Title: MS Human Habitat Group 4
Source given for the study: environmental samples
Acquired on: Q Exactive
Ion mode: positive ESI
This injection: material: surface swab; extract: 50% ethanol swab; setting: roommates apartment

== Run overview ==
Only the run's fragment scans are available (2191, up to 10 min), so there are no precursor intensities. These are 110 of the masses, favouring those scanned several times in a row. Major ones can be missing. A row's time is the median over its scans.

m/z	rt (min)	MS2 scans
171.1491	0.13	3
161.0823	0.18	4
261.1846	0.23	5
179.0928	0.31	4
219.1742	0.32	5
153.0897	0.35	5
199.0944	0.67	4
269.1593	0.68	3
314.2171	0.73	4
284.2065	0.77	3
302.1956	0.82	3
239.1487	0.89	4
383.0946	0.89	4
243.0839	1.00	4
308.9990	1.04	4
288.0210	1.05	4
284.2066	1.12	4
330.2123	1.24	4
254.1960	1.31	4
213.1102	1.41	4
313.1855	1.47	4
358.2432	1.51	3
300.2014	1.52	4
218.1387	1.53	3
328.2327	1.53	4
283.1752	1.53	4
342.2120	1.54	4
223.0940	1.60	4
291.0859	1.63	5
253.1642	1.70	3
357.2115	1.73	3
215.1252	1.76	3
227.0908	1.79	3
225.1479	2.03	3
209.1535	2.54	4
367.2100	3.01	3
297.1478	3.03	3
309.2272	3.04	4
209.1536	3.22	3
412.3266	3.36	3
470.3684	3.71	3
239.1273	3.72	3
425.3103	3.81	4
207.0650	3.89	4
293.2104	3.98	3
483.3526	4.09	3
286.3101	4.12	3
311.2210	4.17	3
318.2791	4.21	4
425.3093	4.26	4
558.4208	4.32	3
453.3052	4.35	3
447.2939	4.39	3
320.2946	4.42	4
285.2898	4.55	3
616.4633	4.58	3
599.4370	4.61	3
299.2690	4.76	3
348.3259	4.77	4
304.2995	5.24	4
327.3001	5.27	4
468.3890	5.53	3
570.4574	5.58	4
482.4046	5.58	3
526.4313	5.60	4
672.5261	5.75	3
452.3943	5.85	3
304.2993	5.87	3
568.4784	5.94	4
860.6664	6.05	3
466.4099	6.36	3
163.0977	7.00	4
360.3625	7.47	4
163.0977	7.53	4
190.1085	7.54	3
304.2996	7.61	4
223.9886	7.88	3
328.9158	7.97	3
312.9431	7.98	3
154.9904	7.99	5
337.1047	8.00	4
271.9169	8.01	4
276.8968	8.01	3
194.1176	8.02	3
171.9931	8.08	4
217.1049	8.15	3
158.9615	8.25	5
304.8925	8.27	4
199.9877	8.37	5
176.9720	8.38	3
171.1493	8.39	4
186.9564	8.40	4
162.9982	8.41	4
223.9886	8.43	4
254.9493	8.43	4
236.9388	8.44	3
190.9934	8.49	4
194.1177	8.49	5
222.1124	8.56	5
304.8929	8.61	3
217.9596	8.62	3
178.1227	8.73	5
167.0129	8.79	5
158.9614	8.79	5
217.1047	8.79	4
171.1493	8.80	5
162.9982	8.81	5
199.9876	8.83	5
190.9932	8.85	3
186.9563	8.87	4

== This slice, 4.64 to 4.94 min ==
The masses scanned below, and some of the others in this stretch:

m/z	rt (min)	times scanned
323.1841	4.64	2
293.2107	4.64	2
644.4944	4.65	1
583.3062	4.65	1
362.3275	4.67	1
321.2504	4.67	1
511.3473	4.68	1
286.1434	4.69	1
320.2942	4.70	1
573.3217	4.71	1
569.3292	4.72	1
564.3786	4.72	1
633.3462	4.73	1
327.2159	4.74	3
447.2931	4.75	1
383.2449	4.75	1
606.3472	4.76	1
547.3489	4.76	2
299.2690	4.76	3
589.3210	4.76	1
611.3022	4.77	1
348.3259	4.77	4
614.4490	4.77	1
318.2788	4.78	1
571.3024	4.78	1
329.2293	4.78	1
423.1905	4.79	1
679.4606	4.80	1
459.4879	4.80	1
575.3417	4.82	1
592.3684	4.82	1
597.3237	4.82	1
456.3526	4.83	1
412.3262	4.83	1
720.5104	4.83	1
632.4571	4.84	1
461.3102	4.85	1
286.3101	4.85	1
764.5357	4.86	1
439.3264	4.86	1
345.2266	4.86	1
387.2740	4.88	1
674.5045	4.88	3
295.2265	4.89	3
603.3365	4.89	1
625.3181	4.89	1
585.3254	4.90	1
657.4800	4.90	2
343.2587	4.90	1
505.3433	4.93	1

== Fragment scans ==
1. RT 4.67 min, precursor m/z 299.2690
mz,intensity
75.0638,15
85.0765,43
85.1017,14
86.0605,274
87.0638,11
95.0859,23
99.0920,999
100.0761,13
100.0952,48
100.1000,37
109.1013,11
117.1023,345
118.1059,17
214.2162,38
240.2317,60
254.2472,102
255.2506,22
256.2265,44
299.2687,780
Best ion formula, uncertain: C17H35N2O2+.
Assigned peaks: 85.0765: C4H9N2+; 86.0605: C4H8NO+; 99.0920: C5H11N2+; 117.1023: C5H13N2O+; 240.2317: C15H30NO+ (loss of C2H5NO); 254.2472: C16H32NO+ (loss of CH3NO); 256.2265: C15H30NO2+ (loss of C2H5N); 299.2687: precursor

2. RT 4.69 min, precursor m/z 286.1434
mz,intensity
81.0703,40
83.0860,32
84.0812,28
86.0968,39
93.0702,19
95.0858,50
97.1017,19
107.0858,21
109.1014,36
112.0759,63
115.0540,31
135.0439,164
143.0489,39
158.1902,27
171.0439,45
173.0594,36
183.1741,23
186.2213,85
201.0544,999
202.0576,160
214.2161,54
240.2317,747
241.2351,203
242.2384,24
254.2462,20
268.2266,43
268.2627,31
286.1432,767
Ion formula C17H20NO3+; adduct and structure open. Likely class: Benzodioxoles.
Assigned peaks: 81.0703: C6H9+; 95.0858: C7H11+; 112.0759: C6H10NO+; 135.0439: C8H7O2+; 171.0439: C11H7O2+; 201.0544: C12H9O3+ (loss of C5H11N); 286.1432: precursor

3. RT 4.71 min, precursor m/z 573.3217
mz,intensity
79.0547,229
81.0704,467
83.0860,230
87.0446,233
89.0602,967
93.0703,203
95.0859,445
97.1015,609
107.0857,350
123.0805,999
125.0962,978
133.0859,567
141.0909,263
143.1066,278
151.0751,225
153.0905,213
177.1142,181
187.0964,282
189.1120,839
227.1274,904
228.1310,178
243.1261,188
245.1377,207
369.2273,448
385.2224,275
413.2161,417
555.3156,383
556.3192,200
Tentative formulas, best first: C27H50NaO11+ 0.11. Low-mass fragments fit 107.0857 C8H11+, 97.1015 C7H13+, 95.0859 C7H11+, 93.0703 C7H9+, 89.0602 C4H9O2+, 87.0446 C4H7O2+, 83.0860 C6H11+, 81.0704 C6H9+, 79.0547 C6H7+. Possible markers: 89.0602 (polyethylene glycol unit).

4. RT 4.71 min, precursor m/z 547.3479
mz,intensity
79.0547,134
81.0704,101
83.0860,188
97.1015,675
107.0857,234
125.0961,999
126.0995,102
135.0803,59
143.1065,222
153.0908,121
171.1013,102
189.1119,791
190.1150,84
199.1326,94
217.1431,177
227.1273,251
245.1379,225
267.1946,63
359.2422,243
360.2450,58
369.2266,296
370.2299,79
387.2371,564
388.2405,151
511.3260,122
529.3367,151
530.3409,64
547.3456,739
C28H51O10+; most likely C28H50O10 as [M+H]+. No structure assigned.
Assigned peaks: 79.0547: C6H7+; 81.0704: C6H9+; 83.0860: C6H11+; 97.1015: C7H13+; 107.0857: C8H11+; 125.0961: C8H13O+; 135.0803: C9H11O+; 143.1065: C8H15O2+; 153.0908: C9H13O2+; 171.1013: C9H15O3+; 189.1119: C9H17O4+; 199.1326: C11H19O3+; 217.1431: C11H21O4+; 227.1273: C12H19O4+; 245.1379: C12H21O5+; 267.1946: C16H27O3+; 359.2422: C19H35O6+; 369.2266: C20H33O6+; 387.2371: C20H35O7+; 511.3260: C28H47O8+ (loss of 2 H2O); 529.3367: C28H49O9+ (loss of H2O); 547.3456: precursor

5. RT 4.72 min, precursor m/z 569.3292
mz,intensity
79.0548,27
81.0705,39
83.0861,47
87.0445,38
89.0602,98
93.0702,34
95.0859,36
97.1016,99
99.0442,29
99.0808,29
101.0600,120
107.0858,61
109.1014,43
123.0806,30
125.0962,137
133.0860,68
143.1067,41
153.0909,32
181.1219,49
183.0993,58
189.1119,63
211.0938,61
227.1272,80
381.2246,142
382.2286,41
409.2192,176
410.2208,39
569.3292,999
Comes out with scan 4, and together they fit one molecule, C28H50O10, as [M+H]+ there and [M+Na]+ here. So this ion is probably C28H50NaO10+.
Assigned peaks: 79.0548: C6H7+; 81.0705: C6H9+; 83.0861: C6H11+; 87.0445: C4H7O2+; 89.0602: C4H9O2+; 93.0702: C7H9+; 95.0859: C7H11+; 97.1016: C7H13+; 99.0442: C5H7O2+; 99.0808: C6H11O+; 101.0600: C5H9O2+; 107.0858: C8H11+; 109.1014: C8H13+; 123.0806: C8H11O+; 125.0962: C8H13O+; 143.1067: C8H15O2+; 153.0909: C9H13O2+; 181.1219: C11H17O2+; 183.0993: C8H16NaO3+; 189.1119: C9H17O4+; 211.0938: C9H16NaO4+; 227.1272: C12H19O4+; 381.2246: C19H34NaO6+; 409.2192: C20H34NaO7+; 569.3292: precursor

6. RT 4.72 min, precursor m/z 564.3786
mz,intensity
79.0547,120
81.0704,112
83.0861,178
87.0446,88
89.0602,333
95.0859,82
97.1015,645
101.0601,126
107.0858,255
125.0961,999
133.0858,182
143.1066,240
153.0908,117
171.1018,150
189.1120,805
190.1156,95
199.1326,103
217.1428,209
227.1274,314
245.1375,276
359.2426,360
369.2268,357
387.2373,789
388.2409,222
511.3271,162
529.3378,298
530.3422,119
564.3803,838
Low-mass fragments fit 107.0858 C8H11+, 101.0601 C5H9O2+, 97.1015 C7H13+, 95.0859 C7H11+, 89.0602 C4H9O2+, 87.0446 C4H7O2+, 83.0861 C6H11+, 81.0704 C6H9+, 79.0547 C6H7+. Possible markers: 89.0602 (polyethylene glycol unit).

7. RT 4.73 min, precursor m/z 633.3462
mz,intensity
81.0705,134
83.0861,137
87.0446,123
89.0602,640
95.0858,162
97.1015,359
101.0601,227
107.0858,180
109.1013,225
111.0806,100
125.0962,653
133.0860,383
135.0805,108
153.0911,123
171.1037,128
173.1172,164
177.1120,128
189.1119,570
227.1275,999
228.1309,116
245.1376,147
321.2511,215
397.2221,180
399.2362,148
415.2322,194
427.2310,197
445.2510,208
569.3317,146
Losses from the precursor: CH2O2 + H2O to 569.3317. Low-mass fragments fit 125.0962 C8H13O+, 111.0806 C7H11O+, 109.1013 C8H13+, 107.0858 C8H11+, 101.0601 C5H9O2+, 97.1015 C7H13+, 95.0858 C7H11+, 89.0602 C4H9O2+, 87.0446 C4H7O2+, 83.0861 C6H11+, 81.0705 C6H9+. Possible markers: 89.0602 (polyethylene glycol unit).

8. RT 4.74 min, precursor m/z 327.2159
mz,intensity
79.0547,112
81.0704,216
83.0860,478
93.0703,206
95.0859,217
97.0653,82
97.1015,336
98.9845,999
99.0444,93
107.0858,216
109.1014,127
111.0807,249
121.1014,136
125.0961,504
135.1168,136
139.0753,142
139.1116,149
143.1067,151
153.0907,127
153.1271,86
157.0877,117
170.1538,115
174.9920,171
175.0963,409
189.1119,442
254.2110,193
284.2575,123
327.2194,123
Best ion formula, uncertain: C18H31O5+.
Assigned peaks: 79.0547: C6H7+; 81.0704: C6H9+; 83.0860: C6H11+; 93.0703: C7H9+; 95.0859: C7H11+; 97.0653: C6H9O+; 97.1015: C7H13+; 99.0444: C5H7O2+; 107.0858: C8H11+; 109.1014: C8H13+; 111.0807: C7H11O+; 121.1014: C9H13+; 125.0961: C8H13O+; 135.1168: C10H15+; 139.0753: C8H11O2+; 139.1116: C9H15O+; 143.1067: C8H15O2+; 153.0907: C9H13O2+; 153.1271: C10H17O+; 175.0963: C8H15O4+; 189.1119: C9H17O4+; 327.2194: precursor

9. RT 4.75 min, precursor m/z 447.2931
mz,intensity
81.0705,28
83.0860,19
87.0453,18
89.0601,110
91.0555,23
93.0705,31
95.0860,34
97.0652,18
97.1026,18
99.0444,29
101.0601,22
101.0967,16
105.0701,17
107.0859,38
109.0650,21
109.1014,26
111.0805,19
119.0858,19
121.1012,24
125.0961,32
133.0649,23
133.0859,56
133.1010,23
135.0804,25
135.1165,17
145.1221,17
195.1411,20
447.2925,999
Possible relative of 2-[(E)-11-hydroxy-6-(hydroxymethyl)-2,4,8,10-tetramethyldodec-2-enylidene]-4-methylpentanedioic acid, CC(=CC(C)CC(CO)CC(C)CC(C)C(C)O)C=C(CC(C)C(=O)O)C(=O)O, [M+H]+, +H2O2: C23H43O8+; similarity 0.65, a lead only. Tentative formulas, best first: C23H43O8+ 0.19; C21H44NaO8+ 0.10. Low-mass fragments fit 135.1165 C10H15+, 121.1012 C9H13+, 119.0858 C9H11+, 111.0805 C7H11O+, 109.1014 C8H13+, 109.0650 C7H9O+, 107.0859 C8H11+, 105.0701 C8H9+, 101.0967 C6H13O+, 101.0601 C5H9O2+, 99.0444 C5H7O2+, 97.0652 C6H9O+, 95.0860 C7H11+, 93.0705 C7H9+, 89.0601 C4H9O2+, 83.0860 C6H11+, 81.0705 C6H9+. Possible markers: 89.0601 (polyethylene glycol unit).

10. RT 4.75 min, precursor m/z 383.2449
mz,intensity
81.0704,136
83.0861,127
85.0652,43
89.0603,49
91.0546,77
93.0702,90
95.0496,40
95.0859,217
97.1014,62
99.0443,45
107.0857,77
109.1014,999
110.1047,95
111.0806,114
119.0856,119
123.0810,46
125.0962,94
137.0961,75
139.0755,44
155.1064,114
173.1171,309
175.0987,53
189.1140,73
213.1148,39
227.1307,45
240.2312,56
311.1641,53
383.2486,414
Best ion formula, uncertain: C21H35O6+.
Assigned peaks: 81.0704: C6H9+; 83.0861: C6H11+; 85.0652: C5H9O+; 91.0546: C7H7+; 93.0702: C7H9+; 95.0496: C6H7O+; 95.0859: C7H11+; 97.1014: C7H13+; 99.0443: C5H7O2+; 107.0857: C8H11+; 109.1014: C8H13+; 111.0806: C7H11O+; 119.0856: C9H11+; 123.0810: C8H11O+; 125.0962: C8H13O+; 137.0961: C9H13O+; 139.0755: C8H11O2+; 155.1064: C9H15O2+; 173.1171: C9H17O3+

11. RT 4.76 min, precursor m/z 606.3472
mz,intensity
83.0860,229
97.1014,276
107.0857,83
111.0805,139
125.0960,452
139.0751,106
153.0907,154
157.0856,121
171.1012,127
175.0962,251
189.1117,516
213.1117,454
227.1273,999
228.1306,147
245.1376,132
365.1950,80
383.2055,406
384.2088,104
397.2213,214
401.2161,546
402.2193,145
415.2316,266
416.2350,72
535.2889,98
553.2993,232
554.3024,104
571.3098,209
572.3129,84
Best ion formula, uncertain: C29H52NO12+.
Assigned peaks: 83.0860: C6H11+; 97.1014: C7H13+; 107.0857: C8H11+; 111.0805: C7H11O+; 125.0960: C8H13O+; 139.0751: C8H11O2+; 153.0907: C9H13O2+; 157.0856: C8H13O3+; 171.1012: C9H15O3+; 175.0962: C8H15O4+; 189.1117: C9H17O4+; 213.1117: C11H17O4+; 227.1273: C12H19O4+; 245.1376: C12H21O5+; 383.2055: C20H31O7+; 397.2213: C21H33O7+; 401.2161: C20H33O8+; 415.2316: C21H35O8+; 535.2889: C29H43O9+; 553.2993: C29H45O10+ (loss of 2 H2O + NH3); 571.3098: C29H47O11+ (loss of H2O + NH3)

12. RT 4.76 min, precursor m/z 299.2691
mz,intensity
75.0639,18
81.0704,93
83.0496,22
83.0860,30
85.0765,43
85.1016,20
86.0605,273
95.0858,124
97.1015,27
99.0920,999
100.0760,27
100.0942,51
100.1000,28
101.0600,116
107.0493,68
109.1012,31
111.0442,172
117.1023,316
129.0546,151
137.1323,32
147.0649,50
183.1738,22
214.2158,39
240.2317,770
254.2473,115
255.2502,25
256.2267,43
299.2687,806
Best ion formula, uncertain: C17H35N2O2+. A better scan would help confirm this.
Assigned peaks: 81.0704: C6H9+; 85.0765: C4H9N2+; 86.0605: C4H8NO+; 95.0858: C7H11+; 99.0920: C5H11N2+; 101.0600: C5H9O2+; 107.0493: C7H7O+; 111.0442: C6H7O2+; 117.1023: C5H13N2O+; 240.2317: C15H30NO+ (loss of C2H5NO); 254.2473: C16H32NO+ (loss of CH3NO); 256.2267: C15H30NO2+ (loss of C2H5N); 299.2687: precursor

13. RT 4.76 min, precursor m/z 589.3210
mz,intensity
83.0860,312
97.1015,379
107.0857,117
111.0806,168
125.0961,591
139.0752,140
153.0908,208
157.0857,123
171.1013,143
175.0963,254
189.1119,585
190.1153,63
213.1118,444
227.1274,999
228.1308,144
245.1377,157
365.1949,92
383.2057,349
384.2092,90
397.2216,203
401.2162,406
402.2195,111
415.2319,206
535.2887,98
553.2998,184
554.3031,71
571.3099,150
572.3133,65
Best ion formula, uncertain: C29H49O12+.
Assigned peaks: 83.0860: C6H11+; 97.1015: C7H13+; 107.0857: C8H11+; 111.0806: C7H11O+; 125.0961: C8H13O+; 139.0752: C8H11O2+; 153.0908: C9H13O2+; 157.0857: C8H13O3+; 171.1013: C9H15O3+; 175.0963: C8H15O4+; 189.1119: C9H17O4+; 213.1118: C11H17O4+; 227.1274: C12H19O4+; 245.1377: C12H21O5+; 365.1949: C20H29O6+; 383.2057: C20H31O7+; 397.2216: C21H33O7+; 401.2162: C20H33O8+; 415.2319: C21H35O8+; 535.2887: C29H43O9+ (loss of 3 H2O); 553.2998: C29H45O10+ (loss of 2 H2O); 571.3099: C29H47O11+ (loss of H2O)

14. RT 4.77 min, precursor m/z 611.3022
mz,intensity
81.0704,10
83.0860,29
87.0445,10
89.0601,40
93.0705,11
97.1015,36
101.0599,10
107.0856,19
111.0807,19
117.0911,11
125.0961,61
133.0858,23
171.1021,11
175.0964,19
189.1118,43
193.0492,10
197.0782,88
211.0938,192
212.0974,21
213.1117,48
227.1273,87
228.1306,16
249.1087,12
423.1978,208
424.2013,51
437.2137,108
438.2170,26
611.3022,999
Best ion formula, uncertain: C29H48NaO12+.
Assigned peaks: 81.0704: C6H9+; 83.0860: C6H11+; 87.0445: C4H7O2+; 89.0601: C4H9O2+; 93.0705: C7H9+; 97.1015: C7H13+; 101.0599: C5H9O2+; 107.0856: C8H11+; 111.0807: C7H11O+; 117.0911: C6H13O2+; 125.0961: C8H13O+; 171.1021: C9H15O3+; 175.0964: C8H15O4+; 189.1118: C9H17O4+; 193.0492: C10H9O4+; 197.0782: C8H14NaO4+; 211.0938: C9H16NaO4+; 213.1117: C11H17O4+; 227.1273: C12H19O4+; 423.1978: C20H32NaO8+; 437.2137: C21H34NaO8+; 611.3022: precursor

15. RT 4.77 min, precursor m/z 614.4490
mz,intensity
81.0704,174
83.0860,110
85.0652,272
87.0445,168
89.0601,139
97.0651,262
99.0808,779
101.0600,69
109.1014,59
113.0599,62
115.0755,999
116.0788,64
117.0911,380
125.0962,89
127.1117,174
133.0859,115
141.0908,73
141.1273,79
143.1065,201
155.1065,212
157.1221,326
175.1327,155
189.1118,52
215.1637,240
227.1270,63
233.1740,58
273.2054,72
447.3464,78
Best ion formula, uncertain: C30H64NO11+. This ion alone may not settle the call.
Assigned peaks: 81.0704: C6H9+; 83.0860: C6H11+; 85.0652: C5H9O+; 87.0445: C4H7O2+; 89.0601: C4H9O2+; 97.0651: C6H9O+; 99.0808: C6H11O+; 101.0600: C5H9O2+; 109.1014: C8H13+; 113.0599: C6H9O2+; 115.0755: C6H11O2+; 117.0911: C6H13O2+; 125.0962: C8H13O+; 127.1117: C8H15O+; 141.0908: C8H13O2+; 141.1273: C9H17O+; 143.1065: C8H15O2+; 155.1065: C9H15O2+; 157.1221: C9H17O2+; 175.1327: C9H19O3+; 189.1118: C9H17O4+; 215.1637: C12H23O3+; 227.1270: C12H19O4+; 233.1740: C12H25O4+; 273.2054: C15H29O4+

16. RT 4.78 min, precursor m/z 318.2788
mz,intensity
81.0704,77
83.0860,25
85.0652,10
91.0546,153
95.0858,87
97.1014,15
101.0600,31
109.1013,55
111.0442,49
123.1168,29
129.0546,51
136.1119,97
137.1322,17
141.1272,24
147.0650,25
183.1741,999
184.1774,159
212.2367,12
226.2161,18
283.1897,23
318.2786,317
C21H36NO+; most likely C21H36NO as [M]+. No structure assigned.
Assigned peaks: 81.0704: C6H9+; 91.0546: C7H7+; 95.0858: C7H11+; 109.1013: C8H13+; 136.1119: C9H14N+; 183.1741: C12H23O+; 318.2786: precursor
Chance of each structure for C21H36NO [M]+: CCCCCCCCC(=O)CCC[N+](C)(C)Cc1ccccc1 (in silico), p=0.13; other, p=0.87

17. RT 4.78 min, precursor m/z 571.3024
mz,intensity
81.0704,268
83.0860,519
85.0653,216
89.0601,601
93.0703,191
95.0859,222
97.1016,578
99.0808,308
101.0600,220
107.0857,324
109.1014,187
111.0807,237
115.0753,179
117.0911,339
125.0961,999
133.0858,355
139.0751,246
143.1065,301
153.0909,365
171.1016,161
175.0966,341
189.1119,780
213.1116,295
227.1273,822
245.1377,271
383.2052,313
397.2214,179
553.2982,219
Tentative formulas, best first: C29H48O9P+ 0.30. Low-mass fragments fit 117.0911 C6H13O2+, 111.0807 C7H11O+, 109.1014 C8H13+, 107.0857 C8H11+, 101.0600 C5H9O2+, 99.0808 C6H11O+, 97.1016 C7H13+, 95.0859 C7H11+, 93.0703 C7H9+, 89.0601 C4H9O2+, 85.0653 C5H9O+, 83.0860 C6H11+, 81.0704 C6H9+. Possible markers: 89.0601 (polyethylene glycol unit).

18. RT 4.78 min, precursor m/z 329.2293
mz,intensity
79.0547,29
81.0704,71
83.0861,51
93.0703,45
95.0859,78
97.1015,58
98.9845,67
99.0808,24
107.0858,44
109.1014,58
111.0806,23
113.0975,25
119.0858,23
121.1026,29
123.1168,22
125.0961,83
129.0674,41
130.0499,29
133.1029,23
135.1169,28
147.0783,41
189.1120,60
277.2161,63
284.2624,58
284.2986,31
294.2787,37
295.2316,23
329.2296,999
C16H34NaO5+; most likely C16H34O5 as [M+Na]+. No structure assigned. Likely class: Organooxygen compounds. This ion alone may not settle the call.
Assigned peaks: 79.0547: C6H7+; 81.0704: C6H9+; 83.0861: C6H11+; 93.0703: C7H9+; 95.0859: C7H11+; 97.1015: C7H13+; 99.0808: C6H11O+; 107.0858: C8H11+; 109.1014: C8H13+; 111.0806: C7H11O+; 119.0858: C9H11+; 123.1168: C9H15+; 125.0961: C8H13O+; 135.1169: C10H15+; 189.1120: C9H17O4+; 329.2296: precursor

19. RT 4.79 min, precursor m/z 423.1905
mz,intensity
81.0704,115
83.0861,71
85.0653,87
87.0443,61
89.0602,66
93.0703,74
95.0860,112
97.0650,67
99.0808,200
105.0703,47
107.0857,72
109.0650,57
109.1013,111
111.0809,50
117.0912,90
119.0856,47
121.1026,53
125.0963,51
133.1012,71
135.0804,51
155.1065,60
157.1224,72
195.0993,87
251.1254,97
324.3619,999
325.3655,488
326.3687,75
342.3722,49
Low-mass fragments fit 125.0963 C8H13O+, 117.0912 C6H13O2+, 111.0809 C7H11O+, 109.1013 C8H13+, 109.0650 C7H9O+, 107.0857 C8H11+, 99.0808 C6H11O+, 97.0650 C6H9O+, 95.0860 C7H11+, 93.0703 C7H9+, 89.0602 C4H9O2+, 87.0443 C4H7O2+, 85.0653 C5H9O+, 83.0861 C6H11+, 81.0704 C6H9+.

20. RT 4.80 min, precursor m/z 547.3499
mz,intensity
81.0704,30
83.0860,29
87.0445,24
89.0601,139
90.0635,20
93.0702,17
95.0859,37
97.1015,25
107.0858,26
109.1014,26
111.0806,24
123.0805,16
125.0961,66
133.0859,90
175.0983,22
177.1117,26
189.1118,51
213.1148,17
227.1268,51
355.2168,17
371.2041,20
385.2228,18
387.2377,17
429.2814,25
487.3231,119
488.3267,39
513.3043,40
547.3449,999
Low-mass fragments fit 111.0806 C7H11O+, 109.1014 C8H13+, 107.0858 C8H11+, 97.1015 C7H13+, 95.0859 C7H11+, 93.0702 C7H9+, 89.0601 C4H9O2+, 87.0445 C4H7O2+, 83.0860 C6H11+, 81.0704 C6H9+. Possible markers: 89.0601 (polyethylene glycol unit).

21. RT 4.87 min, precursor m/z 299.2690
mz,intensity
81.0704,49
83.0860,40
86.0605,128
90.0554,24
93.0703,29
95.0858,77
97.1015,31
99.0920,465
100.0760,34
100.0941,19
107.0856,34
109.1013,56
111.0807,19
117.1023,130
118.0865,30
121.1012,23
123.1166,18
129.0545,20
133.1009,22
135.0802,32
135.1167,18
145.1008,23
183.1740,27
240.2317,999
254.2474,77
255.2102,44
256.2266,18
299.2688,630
C17H35N2O2+; most likely C17H34N2O2 as [M+H]+. No structure assigned. A better scan would help confirm this.
Assigned peaks: 81.0704: C6H9+; 83.0860: C6H11+; 86.0605: C4H8NO+; 95.0858: C7H11+; 99.0920: C5H11N2+; 109.1013: C8H13+; 117.1023: C5H13N2O+; 240.2317: C15H30NO+ (loss of C2H5NO); 254.2474: C16H32NO+ (loss of CH3NO); 299.2688: precursor

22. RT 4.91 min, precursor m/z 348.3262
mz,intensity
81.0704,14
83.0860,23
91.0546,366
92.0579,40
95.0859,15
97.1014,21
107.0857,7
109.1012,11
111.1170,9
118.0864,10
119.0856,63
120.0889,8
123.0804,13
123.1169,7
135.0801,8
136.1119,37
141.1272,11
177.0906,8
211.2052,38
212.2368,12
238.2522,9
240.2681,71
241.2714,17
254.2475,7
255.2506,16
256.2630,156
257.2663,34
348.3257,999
C23H42NO+; most likely C23H42NO as [M]+. No structure assigned.
Assigned peaks: 83.0860: C6H11+; 91.0546: C7H7+; 95.0859: C7H11+; 97.1014: C7H13+; 119.0856: C9H11+; 136.1119: C9H14N+; 211.2052: C14H27O+; 240.2681: C16H34N+; 256.2630: C16H34NO+ (loss of C7H8); 348.3257: precursor
Chance of each structure for C23H42NO [M]+: CCCCCCCCCCCCC(O)C[N+](C)(C)Cc1ccccc1 (in silico), p=0.08; CC(O)CCCCCCCCCCCC[N+](C)(C)Cc1ccccc1 (in silico), p=0.03; other, p=0.89

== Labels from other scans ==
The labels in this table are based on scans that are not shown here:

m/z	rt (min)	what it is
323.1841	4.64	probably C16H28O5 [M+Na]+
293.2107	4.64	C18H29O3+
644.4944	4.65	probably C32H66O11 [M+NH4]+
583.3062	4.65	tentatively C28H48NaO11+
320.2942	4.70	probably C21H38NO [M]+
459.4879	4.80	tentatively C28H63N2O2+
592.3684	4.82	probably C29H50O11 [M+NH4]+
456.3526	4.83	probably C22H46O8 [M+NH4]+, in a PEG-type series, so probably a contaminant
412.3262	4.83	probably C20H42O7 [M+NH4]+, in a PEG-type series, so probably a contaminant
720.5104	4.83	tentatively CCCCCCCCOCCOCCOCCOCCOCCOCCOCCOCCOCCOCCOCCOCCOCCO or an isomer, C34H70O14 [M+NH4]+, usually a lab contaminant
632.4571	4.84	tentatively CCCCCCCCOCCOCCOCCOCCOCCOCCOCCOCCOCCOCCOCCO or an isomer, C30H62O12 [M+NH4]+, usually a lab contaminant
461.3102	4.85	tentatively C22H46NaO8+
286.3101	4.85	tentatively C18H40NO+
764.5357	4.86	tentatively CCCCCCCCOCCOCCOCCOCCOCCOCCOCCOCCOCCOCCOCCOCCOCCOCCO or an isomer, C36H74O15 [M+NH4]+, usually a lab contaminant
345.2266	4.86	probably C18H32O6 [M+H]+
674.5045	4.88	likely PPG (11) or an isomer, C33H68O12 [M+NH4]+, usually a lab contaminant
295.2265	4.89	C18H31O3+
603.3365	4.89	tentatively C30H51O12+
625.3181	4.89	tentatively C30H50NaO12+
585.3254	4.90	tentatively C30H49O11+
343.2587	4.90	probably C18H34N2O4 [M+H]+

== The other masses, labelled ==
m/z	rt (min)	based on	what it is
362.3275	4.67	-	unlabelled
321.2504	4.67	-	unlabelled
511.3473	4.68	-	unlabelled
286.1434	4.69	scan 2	C17H20NO3+
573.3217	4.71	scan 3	unlabelled
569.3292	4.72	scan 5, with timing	probably [M+Na]+ of the molecule that gives 547.3489 (C28H50O10)
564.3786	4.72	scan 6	unlabelled
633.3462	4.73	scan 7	unlabelled
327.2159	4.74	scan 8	tentatively C18H31O5+
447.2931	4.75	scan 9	unlabelled
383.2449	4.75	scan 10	tentatively C21H35O6+
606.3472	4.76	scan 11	tentatively C29H52NO12+
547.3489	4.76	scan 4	probably C28H50O10 [M+H]+
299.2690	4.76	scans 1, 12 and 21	probably C17H34N2O2 [M+H]+
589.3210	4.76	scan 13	tentatively C29H49O12+
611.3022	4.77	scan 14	tentatively C29H48NaO12+
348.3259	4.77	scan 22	probably C23H42NO [M]+
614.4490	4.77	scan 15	tentatively C30H64NO11+
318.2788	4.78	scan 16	probably C21H36NO [M]+
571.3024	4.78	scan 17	unlabelled
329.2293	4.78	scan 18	probably C16H34O5 [M+Na]+
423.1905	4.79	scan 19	unlabelled
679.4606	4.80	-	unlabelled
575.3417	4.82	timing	probably [M+H]+ of the molecule that gives 592.3684 (C29H50O11)
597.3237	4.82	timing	probably [M+Na]+ of the molecule that gives 592.3684 (C29H50O11)
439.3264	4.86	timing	probably [M+H]+ of the molecule that gives 456.3526 (C22H46O8), in a PEG-type series, so probably a contaminant
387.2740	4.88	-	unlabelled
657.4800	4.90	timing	probably [M+H]+ of the molecule that gives 674.5045 (likely PPG (11) or an isomer), usually a lab contaminant
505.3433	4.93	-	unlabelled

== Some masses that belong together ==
- At 4.76 min, 2 masses probably come from one molecule, C28H50O10: 547.3489 [M+H]+ and 569.3292 [M+Na]+.
- At 4.82 min, 3 masses probably come from one molecule, C29H50O11: 592.3684 [M+NH4]+, 575.3417 [M+H]+ and 597.3237 [M+Na]+.
- At 4.83 min, 2 masses probably come from one molecule, C22H46O8, in a PEG-type series, so probably a contaminant: 456.3526 [M+NH4]+ and 439.3264 [M+H]+.
- At 4.88 min, 2 masses probably come from one molecule, likely PPG (11) or an isomer (C33H68O12), usually a lab contaminant: 674.5045 [M+NH4]+ and 657.4800 [M+H]+.